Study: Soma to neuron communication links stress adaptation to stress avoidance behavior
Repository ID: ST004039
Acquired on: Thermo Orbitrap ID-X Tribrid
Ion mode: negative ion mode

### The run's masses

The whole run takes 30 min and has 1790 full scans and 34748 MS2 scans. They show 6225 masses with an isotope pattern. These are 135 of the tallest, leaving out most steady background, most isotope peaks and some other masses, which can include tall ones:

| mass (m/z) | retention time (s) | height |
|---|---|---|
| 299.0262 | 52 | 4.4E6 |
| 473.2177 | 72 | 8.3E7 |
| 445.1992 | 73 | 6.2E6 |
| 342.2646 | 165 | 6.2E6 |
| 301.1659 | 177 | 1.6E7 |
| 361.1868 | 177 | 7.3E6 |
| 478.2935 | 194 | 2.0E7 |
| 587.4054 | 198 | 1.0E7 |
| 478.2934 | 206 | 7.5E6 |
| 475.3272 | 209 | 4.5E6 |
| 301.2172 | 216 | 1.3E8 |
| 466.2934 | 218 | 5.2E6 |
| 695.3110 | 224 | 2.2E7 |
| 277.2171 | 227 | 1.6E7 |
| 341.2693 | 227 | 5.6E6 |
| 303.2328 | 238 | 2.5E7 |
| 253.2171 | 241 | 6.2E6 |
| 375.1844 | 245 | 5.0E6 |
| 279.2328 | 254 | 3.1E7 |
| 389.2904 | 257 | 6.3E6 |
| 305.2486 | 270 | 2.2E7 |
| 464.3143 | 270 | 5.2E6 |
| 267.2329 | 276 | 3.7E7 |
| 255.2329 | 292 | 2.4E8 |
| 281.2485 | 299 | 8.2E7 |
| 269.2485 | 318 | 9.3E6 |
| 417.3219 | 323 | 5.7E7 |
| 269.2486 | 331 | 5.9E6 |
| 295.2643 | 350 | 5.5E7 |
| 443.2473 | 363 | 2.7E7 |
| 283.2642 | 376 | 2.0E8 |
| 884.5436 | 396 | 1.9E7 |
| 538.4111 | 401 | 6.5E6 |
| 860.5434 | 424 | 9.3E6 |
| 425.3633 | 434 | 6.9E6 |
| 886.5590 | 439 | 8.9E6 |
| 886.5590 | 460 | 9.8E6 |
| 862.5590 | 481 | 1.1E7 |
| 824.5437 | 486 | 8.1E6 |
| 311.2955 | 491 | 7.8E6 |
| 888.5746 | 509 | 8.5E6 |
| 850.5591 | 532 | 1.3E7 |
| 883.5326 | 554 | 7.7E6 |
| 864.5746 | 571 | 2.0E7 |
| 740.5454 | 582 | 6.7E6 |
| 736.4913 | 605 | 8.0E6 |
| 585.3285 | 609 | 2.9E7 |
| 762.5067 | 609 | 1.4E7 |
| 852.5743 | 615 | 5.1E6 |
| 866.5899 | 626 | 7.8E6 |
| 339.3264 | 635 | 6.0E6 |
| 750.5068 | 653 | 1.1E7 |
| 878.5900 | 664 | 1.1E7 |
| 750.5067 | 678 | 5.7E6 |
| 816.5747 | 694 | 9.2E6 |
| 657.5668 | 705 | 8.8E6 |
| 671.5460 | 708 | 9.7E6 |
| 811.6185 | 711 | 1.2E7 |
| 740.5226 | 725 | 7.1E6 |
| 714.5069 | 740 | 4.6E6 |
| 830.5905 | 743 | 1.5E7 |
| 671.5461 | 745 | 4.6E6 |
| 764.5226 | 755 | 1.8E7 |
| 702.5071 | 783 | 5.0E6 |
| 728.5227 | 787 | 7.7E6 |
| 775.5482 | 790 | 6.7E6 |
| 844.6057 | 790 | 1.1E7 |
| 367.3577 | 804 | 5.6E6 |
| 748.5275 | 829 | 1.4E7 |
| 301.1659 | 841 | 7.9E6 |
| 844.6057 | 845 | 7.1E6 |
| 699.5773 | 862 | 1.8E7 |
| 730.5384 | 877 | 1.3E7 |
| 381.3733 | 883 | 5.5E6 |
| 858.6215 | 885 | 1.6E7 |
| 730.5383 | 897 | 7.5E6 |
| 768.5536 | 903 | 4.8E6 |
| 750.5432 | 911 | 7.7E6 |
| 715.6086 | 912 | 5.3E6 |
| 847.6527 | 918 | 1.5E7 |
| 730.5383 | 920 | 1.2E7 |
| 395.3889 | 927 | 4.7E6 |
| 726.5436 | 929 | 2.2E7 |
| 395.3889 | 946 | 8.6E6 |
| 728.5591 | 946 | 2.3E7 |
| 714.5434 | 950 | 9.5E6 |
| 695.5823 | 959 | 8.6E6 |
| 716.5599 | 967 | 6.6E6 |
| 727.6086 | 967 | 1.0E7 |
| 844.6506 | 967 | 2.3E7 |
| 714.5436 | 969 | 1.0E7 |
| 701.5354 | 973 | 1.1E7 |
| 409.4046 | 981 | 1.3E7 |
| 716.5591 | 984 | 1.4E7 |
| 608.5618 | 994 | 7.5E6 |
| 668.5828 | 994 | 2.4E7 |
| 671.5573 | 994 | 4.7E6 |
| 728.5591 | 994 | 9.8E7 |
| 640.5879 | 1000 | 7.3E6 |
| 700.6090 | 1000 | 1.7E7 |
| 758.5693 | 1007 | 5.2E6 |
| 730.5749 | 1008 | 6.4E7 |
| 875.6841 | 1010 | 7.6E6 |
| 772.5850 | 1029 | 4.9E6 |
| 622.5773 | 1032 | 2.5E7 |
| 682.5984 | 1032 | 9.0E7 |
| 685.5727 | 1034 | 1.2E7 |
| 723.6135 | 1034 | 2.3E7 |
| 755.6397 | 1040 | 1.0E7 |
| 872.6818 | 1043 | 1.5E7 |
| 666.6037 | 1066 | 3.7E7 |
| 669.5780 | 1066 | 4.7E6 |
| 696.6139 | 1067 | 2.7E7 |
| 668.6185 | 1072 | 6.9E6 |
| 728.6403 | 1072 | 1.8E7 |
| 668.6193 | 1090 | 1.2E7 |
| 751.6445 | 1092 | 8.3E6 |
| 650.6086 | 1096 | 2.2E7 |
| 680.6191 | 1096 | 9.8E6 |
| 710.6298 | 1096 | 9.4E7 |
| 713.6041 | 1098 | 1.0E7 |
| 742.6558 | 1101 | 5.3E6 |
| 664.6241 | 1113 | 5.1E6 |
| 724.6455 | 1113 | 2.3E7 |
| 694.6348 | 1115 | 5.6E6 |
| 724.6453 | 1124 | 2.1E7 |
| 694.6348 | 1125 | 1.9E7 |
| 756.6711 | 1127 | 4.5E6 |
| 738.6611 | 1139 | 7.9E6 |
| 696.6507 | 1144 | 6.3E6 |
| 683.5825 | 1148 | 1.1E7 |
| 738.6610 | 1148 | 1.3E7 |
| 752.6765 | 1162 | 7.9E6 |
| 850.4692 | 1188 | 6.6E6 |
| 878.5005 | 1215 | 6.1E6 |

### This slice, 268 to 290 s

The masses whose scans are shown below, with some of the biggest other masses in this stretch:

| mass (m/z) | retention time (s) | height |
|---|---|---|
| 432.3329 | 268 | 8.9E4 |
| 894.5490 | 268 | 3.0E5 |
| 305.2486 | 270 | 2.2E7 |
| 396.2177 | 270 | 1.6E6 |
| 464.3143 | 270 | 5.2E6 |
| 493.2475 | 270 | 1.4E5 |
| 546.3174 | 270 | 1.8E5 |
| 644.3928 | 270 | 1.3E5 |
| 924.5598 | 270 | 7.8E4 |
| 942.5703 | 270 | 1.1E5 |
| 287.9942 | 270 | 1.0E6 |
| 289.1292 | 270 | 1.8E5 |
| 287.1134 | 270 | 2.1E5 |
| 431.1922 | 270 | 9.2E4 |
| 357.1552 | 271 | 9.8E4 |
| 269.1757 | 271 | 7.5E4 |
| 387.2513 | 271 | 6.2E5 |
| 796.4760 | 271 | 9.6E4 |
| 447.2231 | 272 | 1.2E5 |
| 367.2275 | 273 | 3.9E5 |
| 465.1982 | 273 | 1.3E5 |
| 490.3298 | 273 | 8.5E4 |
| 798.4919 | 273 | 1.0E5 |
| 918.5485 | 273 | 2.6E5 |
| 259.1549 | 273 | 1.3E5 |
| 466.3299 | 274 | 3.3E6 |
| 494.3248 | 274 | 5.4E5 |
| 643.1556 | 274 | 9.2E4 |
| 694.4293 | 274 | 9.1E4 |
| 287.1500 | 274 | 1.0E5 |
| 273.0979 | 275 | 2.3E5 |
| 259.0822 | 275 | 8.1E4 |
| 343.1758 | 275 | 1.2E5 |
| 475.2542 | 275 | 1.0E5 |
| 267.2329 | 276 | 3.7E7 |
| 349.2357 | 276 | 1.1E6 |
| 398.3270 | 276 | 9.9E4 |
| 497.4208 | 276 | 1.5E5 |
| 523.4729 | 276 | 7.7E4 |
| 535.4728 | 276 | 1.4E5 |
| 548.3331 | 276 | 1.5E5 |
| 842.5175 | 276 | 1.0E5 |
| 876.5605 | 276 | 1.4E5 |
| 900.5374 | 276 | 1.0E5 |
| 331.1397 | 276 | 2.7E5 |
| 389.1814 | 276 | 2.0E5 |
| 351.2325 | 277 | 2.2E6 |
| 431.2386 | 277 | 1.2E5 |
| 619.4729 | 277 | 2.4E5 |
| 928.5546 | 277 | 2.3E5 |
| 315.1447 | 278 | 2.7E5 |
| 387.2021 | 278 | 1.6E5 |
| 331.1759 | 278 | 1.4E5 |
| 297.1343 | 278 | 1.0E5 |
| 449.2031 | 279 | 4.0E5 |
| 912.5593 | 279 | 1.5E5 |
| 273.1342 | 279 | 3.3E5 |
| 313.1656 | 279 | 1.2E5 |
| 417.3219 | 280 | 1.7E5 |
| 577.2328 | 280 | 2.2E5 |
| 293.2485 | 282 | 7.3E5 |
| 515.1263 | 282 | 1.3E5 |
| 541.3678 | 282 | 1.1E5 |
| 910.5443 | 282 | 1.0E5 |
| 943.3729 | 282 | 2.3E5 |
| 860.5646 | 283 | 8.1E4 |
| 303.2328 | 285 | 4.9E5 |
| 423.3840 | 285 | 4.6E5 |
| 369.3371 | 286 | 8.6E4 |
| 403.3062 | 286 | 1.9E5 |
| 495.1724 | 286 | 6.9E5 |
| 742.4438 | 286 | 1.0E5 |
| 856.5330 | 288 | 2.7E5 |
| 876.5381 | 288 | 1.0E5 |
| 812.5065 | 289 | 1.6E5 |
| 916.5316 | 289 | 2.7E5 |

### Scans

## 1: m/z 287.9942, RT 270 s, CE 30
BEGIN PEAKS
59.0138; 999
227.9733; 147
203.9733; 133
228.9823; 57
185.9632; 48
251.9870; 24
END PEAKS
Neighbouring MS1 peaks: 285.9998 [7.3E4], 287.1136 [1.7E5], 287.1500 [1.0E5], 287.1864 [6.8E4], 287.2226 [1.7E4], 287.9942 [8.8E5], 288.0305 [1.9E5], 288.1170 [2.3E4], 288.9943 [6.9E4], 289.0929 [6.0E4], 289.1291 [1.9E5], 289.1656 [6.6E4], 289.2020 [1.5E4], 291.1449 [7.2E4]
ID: Precursor loses C2H4O2 to 227.9733. Tentative formulas, best first: C10H8Cl2N3O3-, score 0.51; C8H8N3O5P2-, score 0.23. Top candidate: [M-H]- of C10H9Cl2N3O3. If C10H8Cl2N3O3-: assigned ions: 227.9733 C8H4Cl2N3O-, 203.9733 C6H4Cl2N3O-, 185.9632 C6H2Cl2N3-, 59.0138 C2H3O2-.

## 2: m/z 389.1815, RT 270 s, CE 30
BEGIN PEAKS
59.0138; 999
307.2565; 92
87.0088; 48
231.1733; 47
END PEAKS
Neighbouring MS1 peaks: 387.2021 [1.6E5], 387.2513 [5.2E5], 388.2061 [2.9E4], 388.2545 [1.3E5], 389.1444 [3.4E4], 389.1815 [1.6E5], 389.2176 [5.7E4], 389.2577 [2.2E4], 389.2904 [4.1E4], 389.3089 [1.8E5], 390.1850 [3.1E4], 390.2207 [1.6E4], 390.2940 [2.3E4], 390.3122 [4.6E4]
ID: Tentative composition C18H29O9-. (p = 0.72) The spectrum may be mixed.
Assigned peaks:
59.0138 C2H3O2-
87.0088 C3H3O3-

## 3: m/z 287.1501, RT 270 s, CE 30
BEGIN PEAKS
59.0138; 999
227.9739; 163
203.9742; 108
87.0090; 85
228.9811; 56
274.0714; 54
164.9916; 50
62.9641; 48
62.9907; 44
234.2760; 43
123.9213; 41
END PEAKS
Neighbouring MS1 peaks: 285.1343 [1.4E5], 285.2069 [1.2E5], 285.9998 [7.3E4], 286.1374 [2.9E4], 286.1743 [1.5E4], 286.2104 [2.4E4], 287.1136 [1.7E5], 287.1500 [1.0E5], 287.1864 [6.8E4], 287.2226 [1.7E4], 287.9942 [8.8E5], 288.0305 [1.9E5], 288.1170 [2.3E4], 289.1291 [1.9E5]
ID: Tentative composition C14H23O6-. (p = 0.57) The spectrum may be mixed.
Assigned peaks:
59.0138 C2H3O2-
87.0090 C3H3O3-

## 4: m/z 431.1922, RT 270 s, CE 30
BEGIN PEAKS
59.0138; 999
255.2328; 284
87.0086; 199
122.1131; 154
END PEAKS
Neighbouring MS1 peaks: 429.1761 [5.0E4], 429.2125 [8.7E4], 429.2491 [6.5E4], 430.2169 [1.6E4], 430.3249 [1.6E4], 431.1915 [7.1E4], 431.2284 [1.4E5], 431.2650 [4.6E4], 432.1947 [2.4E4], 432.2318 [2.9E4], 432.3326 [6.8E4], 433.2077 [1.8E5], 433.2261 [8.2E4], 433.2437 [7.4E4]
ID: Tentative composition C20H31O10-. A better scan would help confirm this. (p = 0.83) The spectrum may be mixed.
Assigned peaks:
59.0138 C2H3O2-
87.0086 C3H3O3-

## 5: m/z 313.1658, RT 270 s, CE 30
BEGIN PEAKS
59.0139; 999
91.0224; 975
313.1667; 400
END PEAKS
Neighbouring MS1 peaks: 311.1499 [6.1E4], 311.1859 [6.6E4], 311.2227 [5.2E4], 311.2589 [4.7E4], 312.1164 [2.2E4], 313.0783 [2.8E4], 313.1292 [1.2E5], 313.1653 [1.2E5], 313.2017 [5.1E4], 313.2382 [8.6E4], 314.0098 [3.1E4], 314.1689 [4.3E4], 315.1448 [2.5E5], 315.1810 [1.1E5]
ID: Tentative composition C16H25O6-. A better scan would help confirm this. (p = 0.76) The spectrum may be mixed.
Assigned peaks:
59.0139 C2H3O2-
313.1667 C16H25O6- precursor

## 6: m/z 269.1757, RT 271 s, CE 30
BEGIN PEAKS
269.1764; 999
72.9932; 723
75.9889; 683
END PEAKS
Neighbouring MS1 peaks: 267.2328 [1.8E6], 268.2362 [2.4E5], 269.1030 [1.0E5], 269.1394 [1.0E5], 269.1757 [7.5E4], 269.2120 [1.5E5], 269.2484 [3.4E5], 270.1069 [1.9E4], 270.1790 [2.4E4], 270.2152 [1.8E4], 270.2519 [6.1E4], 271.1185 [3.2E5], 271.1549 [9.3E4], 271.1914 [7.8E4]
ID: Ion formula C15H25O4-; adduct and structure open. A better scan would help confirm this. (p = 0.98) The spectrum may be mixed.
Assigned peaks:
72.9932 C2HO3-
269.1764 C15H25O4- precursor

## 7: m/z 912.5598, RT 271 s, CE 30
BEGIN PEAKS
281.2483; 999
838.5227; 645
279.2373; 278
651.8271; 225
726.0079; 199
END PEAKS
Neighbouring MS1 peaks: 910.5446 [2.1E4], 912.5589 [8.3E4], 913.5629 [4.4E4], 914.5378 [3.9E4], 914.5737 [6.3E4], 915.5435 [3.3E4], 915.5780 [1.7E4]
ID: Tentative composition C48H83NO13P-. (p = 0.56).
Assigned peaks:
281.2483 C18H33O2-
838.5227 C45H77NO11P-

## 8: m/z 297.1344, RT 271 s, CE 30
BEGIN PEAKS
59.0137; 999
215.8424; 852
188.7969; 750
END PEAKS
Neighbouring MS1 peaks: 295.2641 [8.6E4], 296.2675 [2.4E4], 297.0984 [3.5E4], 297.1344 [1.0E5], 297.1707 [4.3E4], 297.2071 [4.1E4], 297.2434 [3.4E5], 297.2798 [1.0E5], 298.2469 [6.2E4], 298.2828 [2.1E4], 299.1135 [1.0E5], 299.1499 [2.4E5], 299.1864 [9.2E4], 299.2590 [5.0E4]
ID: Tentative composition C15H21O6-. Another ion of the same compound would help confirm this. The spectrum may be mixed.

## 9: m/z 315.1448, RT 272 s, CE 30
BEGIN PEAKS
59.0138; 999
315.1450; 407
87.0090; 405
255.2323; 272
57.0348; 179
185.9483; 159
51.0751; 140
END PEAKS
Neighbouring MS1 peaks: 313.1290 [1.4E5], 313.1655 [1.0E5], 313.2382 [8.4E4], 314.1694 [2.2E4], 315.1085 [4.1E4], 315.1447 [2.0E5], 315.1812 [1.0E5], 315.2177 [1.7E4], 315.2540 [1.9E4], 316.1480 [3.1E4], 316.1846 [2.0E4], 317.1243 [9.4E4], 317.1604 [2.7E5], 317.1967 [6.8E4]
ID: Tentative composition C15H23O7-. A better scan would help confirm this. (p = 0.73).
Assigned peaks:
57.0348 C3H5O-
59.0138 C2H3O2-
87.0090 C3H3O3-
315.1450 C15H23O7- precursor

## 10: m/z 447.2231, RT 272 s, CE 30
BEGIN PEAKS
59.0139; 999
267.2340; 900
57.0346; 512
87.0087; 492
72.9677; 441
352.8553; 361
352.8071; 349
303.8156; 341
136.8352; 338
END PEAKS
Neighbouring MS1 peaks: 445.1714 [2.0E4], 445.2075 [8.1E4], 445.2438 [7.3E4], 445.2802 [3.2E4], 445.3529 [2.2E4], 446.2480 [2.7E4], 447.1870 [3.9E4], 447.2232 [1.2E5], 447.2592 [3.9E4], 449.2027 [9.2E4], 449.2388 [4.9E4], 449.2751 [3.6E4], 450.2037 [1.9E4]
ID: Ion formula C21H35O10-; adduct and structure open. A better scan would help confirm this.

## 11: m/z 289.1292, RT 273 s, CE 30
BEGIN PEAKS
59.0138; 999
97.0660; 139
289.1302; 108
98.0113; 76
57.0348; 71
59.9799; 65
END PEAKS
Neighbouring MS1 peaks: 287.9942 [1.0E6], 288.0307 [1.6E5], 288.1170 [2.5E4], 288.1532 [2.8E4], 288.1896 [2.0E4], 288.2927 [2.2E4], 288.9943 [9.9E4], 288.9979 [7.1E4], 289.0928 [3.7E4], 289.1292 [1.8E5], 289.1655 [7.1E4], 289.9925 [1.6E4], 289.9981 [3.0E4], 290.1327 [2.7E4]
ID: Tentative composition C13H21O7-. (p = 0.77) The spectrum may be mixed.
Assigned peaks:
57.0348 C3H5O-
59.0138 C2H3O2-
97.0660 C6H9O-
289.1302 C13H21O7- precursor

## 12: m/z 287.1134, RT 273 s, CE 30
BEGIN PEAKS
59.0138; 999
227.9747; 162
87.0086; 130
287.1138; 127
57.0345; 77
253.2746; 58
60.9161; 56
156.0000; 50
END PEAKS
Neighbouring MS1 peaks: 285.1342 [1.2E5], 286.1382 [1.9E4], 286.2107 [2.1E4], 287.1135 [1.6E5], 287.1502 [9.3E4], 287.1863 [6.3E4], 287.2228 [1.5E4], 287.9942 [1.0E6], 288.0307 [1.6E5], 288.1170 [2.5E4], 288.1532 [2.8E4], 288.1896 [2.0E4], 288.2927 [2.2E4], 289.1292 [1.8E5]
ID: Tentative composition C13H19O7-. (p = 0.56) The spectrum may be mixed.
Assigned peaks:
57.0345 C3H5O-
59.0138 C2H3O2-
87.0086 C3H3O3-
287.1138 C13H19O7- precursor

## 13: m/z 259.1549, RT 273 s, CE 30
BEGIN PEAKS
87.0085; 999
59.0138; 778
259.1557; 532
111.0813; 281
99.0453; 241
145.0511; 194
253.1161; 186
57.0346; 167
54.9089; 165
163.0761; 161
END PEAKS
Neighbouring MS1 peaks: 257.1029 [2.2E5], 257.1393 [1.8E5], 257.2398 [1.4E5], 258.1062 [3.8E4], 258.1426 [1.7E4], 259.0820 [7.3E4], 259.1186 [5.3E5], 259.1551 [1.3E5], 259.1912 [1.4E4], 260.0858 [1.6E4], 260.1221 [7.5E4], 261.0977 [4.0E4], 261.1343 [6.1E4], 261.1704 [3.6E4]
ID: Ion formula C13H23O5-; adduct and structure open. (p = 1.00).
Assigned peaks:
57.0346 C3H5O-
59.0138 C2H3O2-
87.0085 C3H3O3-
99.0453 C5H7O2-
111.0813 C7H11O-
145.0511 C6H9O4-
163.0761 C10H11O2-
259.1557 C13H23O5- precursor

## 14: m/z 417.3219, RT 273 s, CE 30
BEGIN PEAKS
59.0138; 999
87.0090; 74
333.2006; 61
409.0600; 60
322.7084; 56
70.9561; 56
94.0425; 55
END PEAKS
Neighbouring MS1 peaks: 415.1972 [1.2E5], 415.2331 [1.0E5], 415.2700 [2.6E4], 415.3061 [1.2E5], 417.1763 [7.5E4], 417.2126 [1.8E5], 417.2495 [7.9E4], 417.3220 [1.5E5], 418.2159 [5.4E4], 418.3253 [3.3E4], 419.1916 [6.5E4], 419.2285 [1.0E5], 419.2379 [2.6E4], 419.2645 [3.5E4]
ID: Ion formula C23H45O6-; adduct and structure open. A better scan would help confirm this. (p = 0.96) The spectrum may be mixed.
Assigned peaks:
59.0138 C2H3O2-
87.0090 C3H3O3-

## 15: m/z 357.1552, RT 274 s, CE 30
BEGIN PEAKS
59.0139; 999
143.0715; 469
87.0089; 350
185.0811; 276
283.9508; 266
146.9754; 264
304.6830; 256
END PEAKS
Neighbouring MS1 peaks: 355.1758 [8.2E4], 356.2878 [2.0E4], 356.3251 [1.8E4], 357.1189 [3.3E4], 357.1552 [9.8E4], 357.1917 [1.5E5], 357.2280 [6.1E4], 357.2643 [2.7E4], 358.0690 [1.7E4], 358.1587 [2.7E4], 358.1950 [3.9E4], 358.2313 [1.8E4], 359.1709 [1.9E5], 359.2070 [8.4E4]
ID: Ion formula C17H25O8-; adduct and structure open. (p = 0.96).
Assigned peaks:
59.0139 C2H3O2-
87.0089 C3H3O3-
143.0715 C7H11O3-
185.0811 C9H13O4-

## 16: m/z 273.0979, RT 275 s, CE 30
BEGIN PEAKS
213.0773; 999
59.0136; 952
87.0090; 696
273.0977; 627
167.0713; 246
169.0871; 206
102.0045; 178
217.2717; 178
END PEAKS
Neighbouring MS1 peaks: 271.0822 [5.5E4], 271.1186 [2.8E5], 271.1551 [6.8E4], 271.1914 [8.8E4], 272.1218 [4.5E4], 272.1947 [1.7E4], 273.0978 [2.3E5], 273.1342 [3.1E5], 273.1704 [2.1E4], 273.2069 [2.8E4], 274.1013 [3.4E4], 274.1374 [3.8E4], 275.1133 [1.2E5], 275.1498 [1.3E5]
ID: Ion formula C12H17O7-; adduct and structure open. (p = 0.99).
Assigned peaks:
59.0136 C2H3O2-
87.0090 C3H3O3-
167.0713 C9H11O3-
169.0871 C9H13O3-
213.0773 C10H13O5-
273.0977 C12H17O7- precursor

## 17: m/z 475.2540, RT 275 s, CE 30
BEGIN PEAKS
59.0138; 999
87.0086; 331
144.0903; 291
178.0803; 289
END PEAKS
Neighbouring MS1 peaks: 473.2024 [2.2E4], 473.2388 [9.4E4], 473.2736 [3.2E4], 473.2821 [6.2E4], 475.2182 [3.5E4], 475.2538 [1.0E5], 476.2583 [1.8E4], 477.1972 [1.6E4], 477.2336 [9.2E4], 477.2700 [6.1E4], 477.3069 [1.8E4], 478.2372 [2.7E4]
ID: Ion formula C23H39O10-; adduct and structure open. Another ion of the same compound would help confirm this. (p = 0.94).
Assigned peaks:
59.0138 C2H3O2-
87.0086 C3H3O3-

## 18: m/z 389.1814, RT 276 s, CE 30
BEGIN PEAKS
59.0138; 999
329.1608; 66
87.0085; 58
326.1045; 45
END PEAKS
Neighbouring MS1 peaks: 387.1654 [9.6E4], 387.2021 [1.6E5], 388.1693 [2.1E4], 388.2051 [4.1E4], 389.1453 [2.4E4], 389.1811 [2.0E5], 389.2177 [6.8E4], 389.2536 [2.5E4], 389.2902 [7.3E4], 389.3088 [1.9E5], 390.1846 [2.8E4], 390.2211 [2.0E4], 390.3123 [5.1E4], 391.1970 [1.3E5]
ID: Ion formula C18H29O9-; adduct and structure open. (p = 0.97).
Assigned peaks:
59.0138 C2H3O2-
87.0085 C3H3O3-
329.1608 C16H25O7-

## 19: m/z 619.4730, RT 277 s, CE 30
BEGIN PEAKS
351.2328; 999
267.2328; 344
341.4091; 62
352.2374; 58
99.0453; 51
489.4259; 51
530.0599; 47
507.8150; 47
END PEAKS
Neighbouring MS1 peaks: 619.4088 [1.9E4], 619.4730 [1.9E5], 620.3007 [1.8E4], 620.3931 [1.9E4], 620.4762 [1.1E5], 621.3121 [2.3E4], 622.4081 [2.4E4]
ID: Tentative formulas, best first: C41H63O4-, score 0.58. Top candidate: [M-H]- of C41H64O4. If C41H63O4-: assigned ions: 351.2328 C24H31O2-, 267.2328 C17H31O2-, 99.0453 C5H7O2-.

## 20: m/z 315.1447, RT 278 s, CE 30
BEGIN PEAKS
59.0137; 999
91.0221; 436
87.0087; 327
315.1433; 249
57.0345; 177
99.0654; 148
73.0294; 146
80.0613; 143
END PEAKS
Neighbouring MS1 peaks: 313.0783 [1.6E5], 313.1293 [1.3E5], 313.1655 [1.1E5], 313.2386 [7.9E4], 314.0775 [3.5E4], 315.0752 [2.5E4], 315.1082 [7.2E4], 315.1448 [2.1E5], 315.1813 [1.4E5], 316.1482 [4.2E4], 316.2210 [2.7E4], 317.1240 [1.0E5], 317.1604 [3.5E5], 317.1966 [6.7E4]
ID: Ion formula C15H23O7-; adduct and structure open. Another ion of the same compound would help confirm this. (p = 0.91).
Assigned peaks:
57.0345 C3H5O-
59.0137 C2H3O2-
73.0294 C3H5O2-
87.0087 C3H3O3-
315.1433 C15H23O7- precursor

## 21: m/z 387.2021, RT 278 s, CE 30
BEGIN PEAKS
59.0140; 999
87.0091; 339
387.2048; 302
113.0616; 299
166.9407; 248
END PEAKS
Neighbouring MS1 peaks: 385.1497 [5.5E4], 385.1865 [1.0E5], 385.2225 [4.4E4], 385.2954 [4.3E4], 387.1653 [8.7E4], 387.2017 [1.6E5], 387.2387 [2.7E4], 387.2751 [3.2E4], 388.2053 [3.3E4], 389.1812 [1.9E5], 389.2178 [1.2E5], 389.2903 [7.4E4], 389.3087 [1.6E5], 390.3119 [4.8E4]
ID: Ion formula C19H31O8-; adduct and structure open. (p = 0.91).
Assigned peaks:
59.0140 C2H3O2-
87.0091 C3H3O3-
113.0616 C6H9O2-
387.2048 C19H31O8- precursor

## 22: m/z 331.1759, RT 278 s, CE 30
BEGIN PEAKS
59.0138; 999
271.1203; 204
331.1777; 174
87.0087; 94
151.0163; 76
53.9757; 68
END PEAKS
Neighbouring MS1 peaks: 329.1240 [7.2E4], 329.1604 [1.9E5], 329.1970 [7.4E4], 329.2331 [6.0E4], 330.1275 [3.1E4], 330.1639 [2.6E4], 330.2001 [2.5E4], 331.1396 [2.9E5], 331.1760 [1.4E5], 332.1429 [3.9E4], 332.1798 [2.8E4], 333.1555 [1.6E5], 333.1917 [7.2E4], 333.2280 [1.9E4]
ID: Ion formula C16H27O7-; adduct and structure open. (p = 0.98).
Assigned peaks:
59.0138 C2H3O2-
87.0087 C3H3O3-
331.1777 C16H27O7- precursor

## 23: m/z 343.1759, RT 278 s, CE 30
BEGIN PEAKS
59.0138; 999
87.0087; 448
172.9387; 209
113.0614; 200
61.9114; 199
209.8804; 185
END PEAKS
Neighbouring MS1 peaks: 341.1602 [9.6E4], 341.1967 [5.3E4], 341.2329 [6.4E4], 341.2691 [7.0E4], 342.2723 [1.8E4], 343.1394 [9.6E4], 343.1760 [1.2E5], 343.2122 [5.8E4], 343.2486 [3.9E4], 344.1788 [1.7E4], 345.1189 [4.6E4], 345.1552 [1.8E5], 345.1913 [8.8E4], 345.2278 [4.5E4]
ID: Ion formula C17H27O7-; adduct and structure open. (p = 0.99).
Assigned peaks:
59.0138 C2H3O2-
87.0087 C3H3O3-
113.0614 C6H9O2-

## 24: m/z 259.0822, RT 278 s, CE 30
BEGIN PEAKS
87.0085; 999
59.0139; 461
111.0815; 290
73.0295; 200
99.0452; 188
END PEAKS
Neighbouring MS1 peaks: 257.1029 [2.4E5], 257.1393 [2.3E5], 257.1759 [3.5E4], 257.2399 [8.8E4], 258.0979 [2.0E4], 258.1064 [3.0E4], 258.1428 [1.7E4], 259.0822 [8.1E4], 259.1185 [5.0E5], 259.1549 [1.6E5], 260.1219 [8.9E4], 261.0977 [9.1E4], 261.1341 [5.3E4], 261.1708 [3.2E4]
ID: Ion formula C11H15O7-; adduct and structure open. (p = 0.99).
Assigned peaks:
59.0139 C2H3O2-
73.0295 C3H5O2-
87.0085 C3H3O3-
99.0452 C5H7O2-
111.0815 C7H11O-

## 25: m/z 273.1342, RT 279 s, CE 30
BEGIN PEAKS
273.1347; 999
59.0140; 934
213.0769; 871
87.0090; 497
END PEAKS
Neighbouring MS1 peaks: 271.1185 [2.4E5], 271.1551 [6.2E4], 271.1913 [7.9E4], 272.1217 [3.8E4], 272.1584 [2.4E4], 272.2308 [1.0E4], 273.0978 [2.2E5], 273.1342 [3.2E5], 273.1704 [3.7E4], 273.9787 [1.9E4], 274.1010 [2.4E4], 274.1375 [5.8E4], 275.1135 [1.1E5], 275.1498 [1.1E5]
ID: Ion formula C13H21O6-; adduct and structure open. (p = 0.99).
Assigned peaks:
59.0140 C2H3O2-
87.0090 C3H3O3-
213.0769 C10H13O5-
273.1347 C13H21O6- precursor

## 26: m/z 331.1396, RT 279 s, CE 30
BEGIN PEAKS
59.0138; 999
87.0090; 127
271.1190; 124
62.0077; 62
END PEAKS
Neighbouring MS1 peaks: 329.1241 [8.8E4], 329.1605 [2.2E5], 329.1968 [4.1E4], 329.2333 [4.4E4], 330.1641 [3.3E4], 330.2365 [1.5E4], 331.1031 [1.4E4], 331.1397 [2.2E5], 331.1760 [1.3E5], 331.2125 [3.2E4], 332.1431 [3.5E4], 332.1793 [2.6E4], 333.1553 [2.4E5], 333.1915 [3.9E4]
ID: Ion formula C15H23O8-; adduct and structure open. (p = 0.99).
Assigned peaks:
59.0138 C2H3O2-
87.0090 C3H3O3-
271.1190 C13H19O6-

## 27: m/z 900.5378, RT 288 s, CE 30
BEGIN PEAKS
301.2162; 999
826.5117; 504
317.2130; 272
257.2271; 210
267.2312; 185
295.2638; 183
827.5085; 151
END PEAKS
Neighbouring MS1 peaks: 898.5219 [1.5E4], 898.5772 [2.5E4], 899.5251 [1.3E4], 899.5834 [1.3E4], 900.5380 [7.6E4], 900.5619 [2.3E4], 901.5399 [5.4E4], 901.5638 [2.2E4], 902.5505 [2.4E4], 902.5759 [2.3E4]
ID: [M+CH3COO]- of PC 40:10;O, C48H76NO9P. (p = 0.94).
Assigned peaks:
257.2271 C19H29-
295.2638 C19H35O2-
301.2162 C20H29O2-
317.2130 C20H29O3-
827.5085 C47H74NO9P-•

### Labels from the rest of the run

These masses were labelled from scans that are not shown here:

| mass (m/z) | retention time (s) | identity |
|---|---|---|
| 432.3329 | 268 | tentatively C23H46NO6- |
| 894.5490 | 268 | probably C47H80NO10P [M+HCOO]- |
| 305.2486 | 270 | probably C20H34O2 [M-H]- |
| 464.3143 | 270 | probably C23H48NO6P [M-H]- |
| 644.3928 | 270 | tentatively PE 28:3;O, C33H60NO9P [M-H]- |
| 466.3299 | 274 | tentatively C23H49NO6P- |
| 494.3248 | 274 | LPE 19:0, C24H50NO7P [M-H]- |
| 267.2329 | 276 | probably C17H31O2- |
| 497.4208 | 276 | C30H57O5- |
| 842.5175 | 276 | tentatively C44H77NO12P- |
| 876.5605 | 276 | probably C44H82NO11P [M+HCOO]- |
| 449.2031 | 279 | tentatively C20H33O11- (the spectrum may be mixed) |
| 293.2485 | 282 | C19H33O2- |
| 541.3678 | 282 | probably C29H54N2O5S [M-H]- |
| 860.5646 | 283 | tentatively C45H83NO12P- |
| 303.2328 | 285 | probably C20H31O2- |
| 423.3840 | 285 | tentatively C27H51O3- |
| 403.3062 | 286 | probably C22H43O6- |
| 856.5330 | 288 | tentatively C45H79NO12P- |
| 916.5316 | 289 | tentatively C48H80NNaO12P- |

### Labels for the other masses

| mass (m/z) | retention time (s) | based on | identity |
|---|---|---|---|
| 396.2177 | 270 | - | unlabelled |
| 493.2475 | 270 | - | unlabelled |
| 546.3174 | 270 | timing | probably [M-H+CH3COONa]- of the molecule that gives 464.3143 (C23H48NO6P) |
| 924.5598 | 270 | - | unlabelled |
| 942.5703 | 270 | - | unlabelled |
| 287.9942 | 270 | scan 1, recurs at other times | unlabelled (perhaps background, or a peak's tail) |
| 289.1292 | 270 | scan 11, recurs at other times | tentatively C13H21O7- (the spectrum may be mixed) (perhaps background, or a peak's tail) |
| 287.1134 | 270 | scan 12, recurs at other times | tentatively C13H19O7- (the spectrum may be mixed) (perhaps background, or a peak's tail) |
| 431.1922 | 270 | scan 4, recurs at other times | tentatively C20H31O10- (the spectrum may be mixed) (perhaps background, or a peak's tail) |
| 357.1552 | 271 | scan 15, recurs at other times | C17H25O8- (perhaps background, or a peak's tail) |
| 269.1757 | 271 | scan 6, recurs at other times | probably C15H25O4- (the spectrum may be mixed) (perhaps background, or a peak's tail) |
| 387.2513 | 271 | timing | probably [M-H+CH3COONa]- of the molecule that gives 305.2486 (C20H34O2) |
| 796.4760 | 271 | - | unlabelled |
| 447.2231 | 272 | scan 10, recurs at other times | probably C21H35O10- (perhaps background, or a peak's tail) |
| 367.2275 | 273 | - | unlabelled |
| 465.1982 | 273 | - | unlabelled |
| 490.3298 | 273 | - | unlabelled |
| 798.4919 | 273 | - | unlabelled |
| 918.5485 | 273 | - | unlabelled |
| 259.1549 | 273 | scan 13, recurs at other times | C13H23O5- (perhaps background, or a peak's tail) |
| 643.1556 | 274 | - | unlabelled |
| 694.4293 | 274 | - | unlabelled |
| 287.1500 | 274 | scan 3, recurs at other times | tentatively C14H23O6- (the spectrum may be mixed) (perhaps background, or a peak's tail) |
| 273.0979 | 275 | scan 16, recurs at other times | C12H17O7- (perhaps background, or a peak's tail) |
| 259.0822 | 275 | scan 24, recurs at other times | C11H15O7- (perhaps background, or a peak's tail) |
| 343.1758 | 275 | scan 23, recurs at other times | C17H27O7- (perhaps background, or a peak's tail) |
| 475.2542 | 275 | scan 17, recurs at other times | probably C23H39O10- (perhaps background, or a peak's tail) |
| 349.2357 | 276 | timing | probably [M-H+CH3COONa]- of the molecule that gives 267.2329 (C17H32O2) |
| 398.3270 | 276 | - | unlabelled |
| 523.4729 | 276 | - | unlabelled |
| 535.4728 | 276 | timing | probably [2M-H]- of the molecule that gives 267.2329 (C17H32O2) |
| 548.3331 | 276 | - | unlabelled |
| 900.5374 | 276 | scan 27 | PC 40:10;O, C48H76NO9P [M+CH3COO]- |
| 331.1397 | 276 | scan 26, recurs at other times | C15H23O8- (perhaps background, or a peak's tail) |
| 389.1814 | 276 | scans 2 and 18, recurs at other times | tentatively C18H29O9- (the spectrum may be mixed) (perhaps background, or a peak's tail) |
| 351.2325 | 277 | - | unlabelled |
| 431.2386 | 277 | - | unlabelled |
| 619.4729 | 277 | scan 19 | unlabelled |
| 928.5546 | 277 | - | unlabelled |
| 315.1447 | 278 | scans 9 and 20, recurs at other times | tentatively C15H23O7- (perhaps background, or a peak's tail) |
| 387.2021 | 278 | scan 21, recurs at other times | C19H31O8- (perhaps background, or a peak's tail) |
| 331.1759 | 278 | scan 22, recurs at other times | C16H27O7- (perhaps background, or a peak's tail) |
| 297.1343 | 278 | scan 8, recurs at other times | tentatively C15H21O6- (the spectrum may be mixed) (perhaps background, or a peak's tail) |
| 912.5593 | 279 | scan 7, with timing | tentatively C48H83NO13P-, though it may just be [M-H+CH3COONa]- of the molecule that gives 876.5605 (C44H82NO11P) |
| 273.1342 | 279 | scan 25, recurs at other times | C13H21O6- (perhaps background, or a peak's tail) |
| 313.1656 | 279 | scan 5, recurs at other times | tentatively C16H25O6- (the spectrum may be mixed) (perhaps background, or a peak's tail) |
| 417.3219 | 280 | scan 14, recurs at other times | probably C23H45O6- (the spectrum may be mixed) (perhaps background, or a peak's tail) |
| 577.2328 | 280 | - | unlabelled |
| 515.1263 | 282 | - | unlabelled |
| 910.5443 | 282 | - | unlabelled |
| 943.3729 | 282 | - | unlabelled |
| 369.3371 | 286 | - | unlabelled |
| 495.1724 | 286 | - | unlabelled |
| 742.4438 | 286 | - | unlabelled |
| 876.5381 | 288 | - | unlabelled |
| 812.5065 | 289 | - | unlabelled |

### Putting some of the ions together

- At 270 s, 2 masses probably come from one molecule, C20H34O2: 305.2486 [M-H]- and 387.2513 [M-H+CH3COONa]-.
- At 270 s, 2 masses probably come from one molecule, C23H48NO6P: 464.3143 [M-H]- and 546.3174 [M-H+CH3COONa]-.
- At 276 s, 3 masses probably come from one molecule, C17H32O2: 267.2329 [M-H]-, 349.2357 [M-H+CH3COONa]- and 535.4728 [2M-H]-.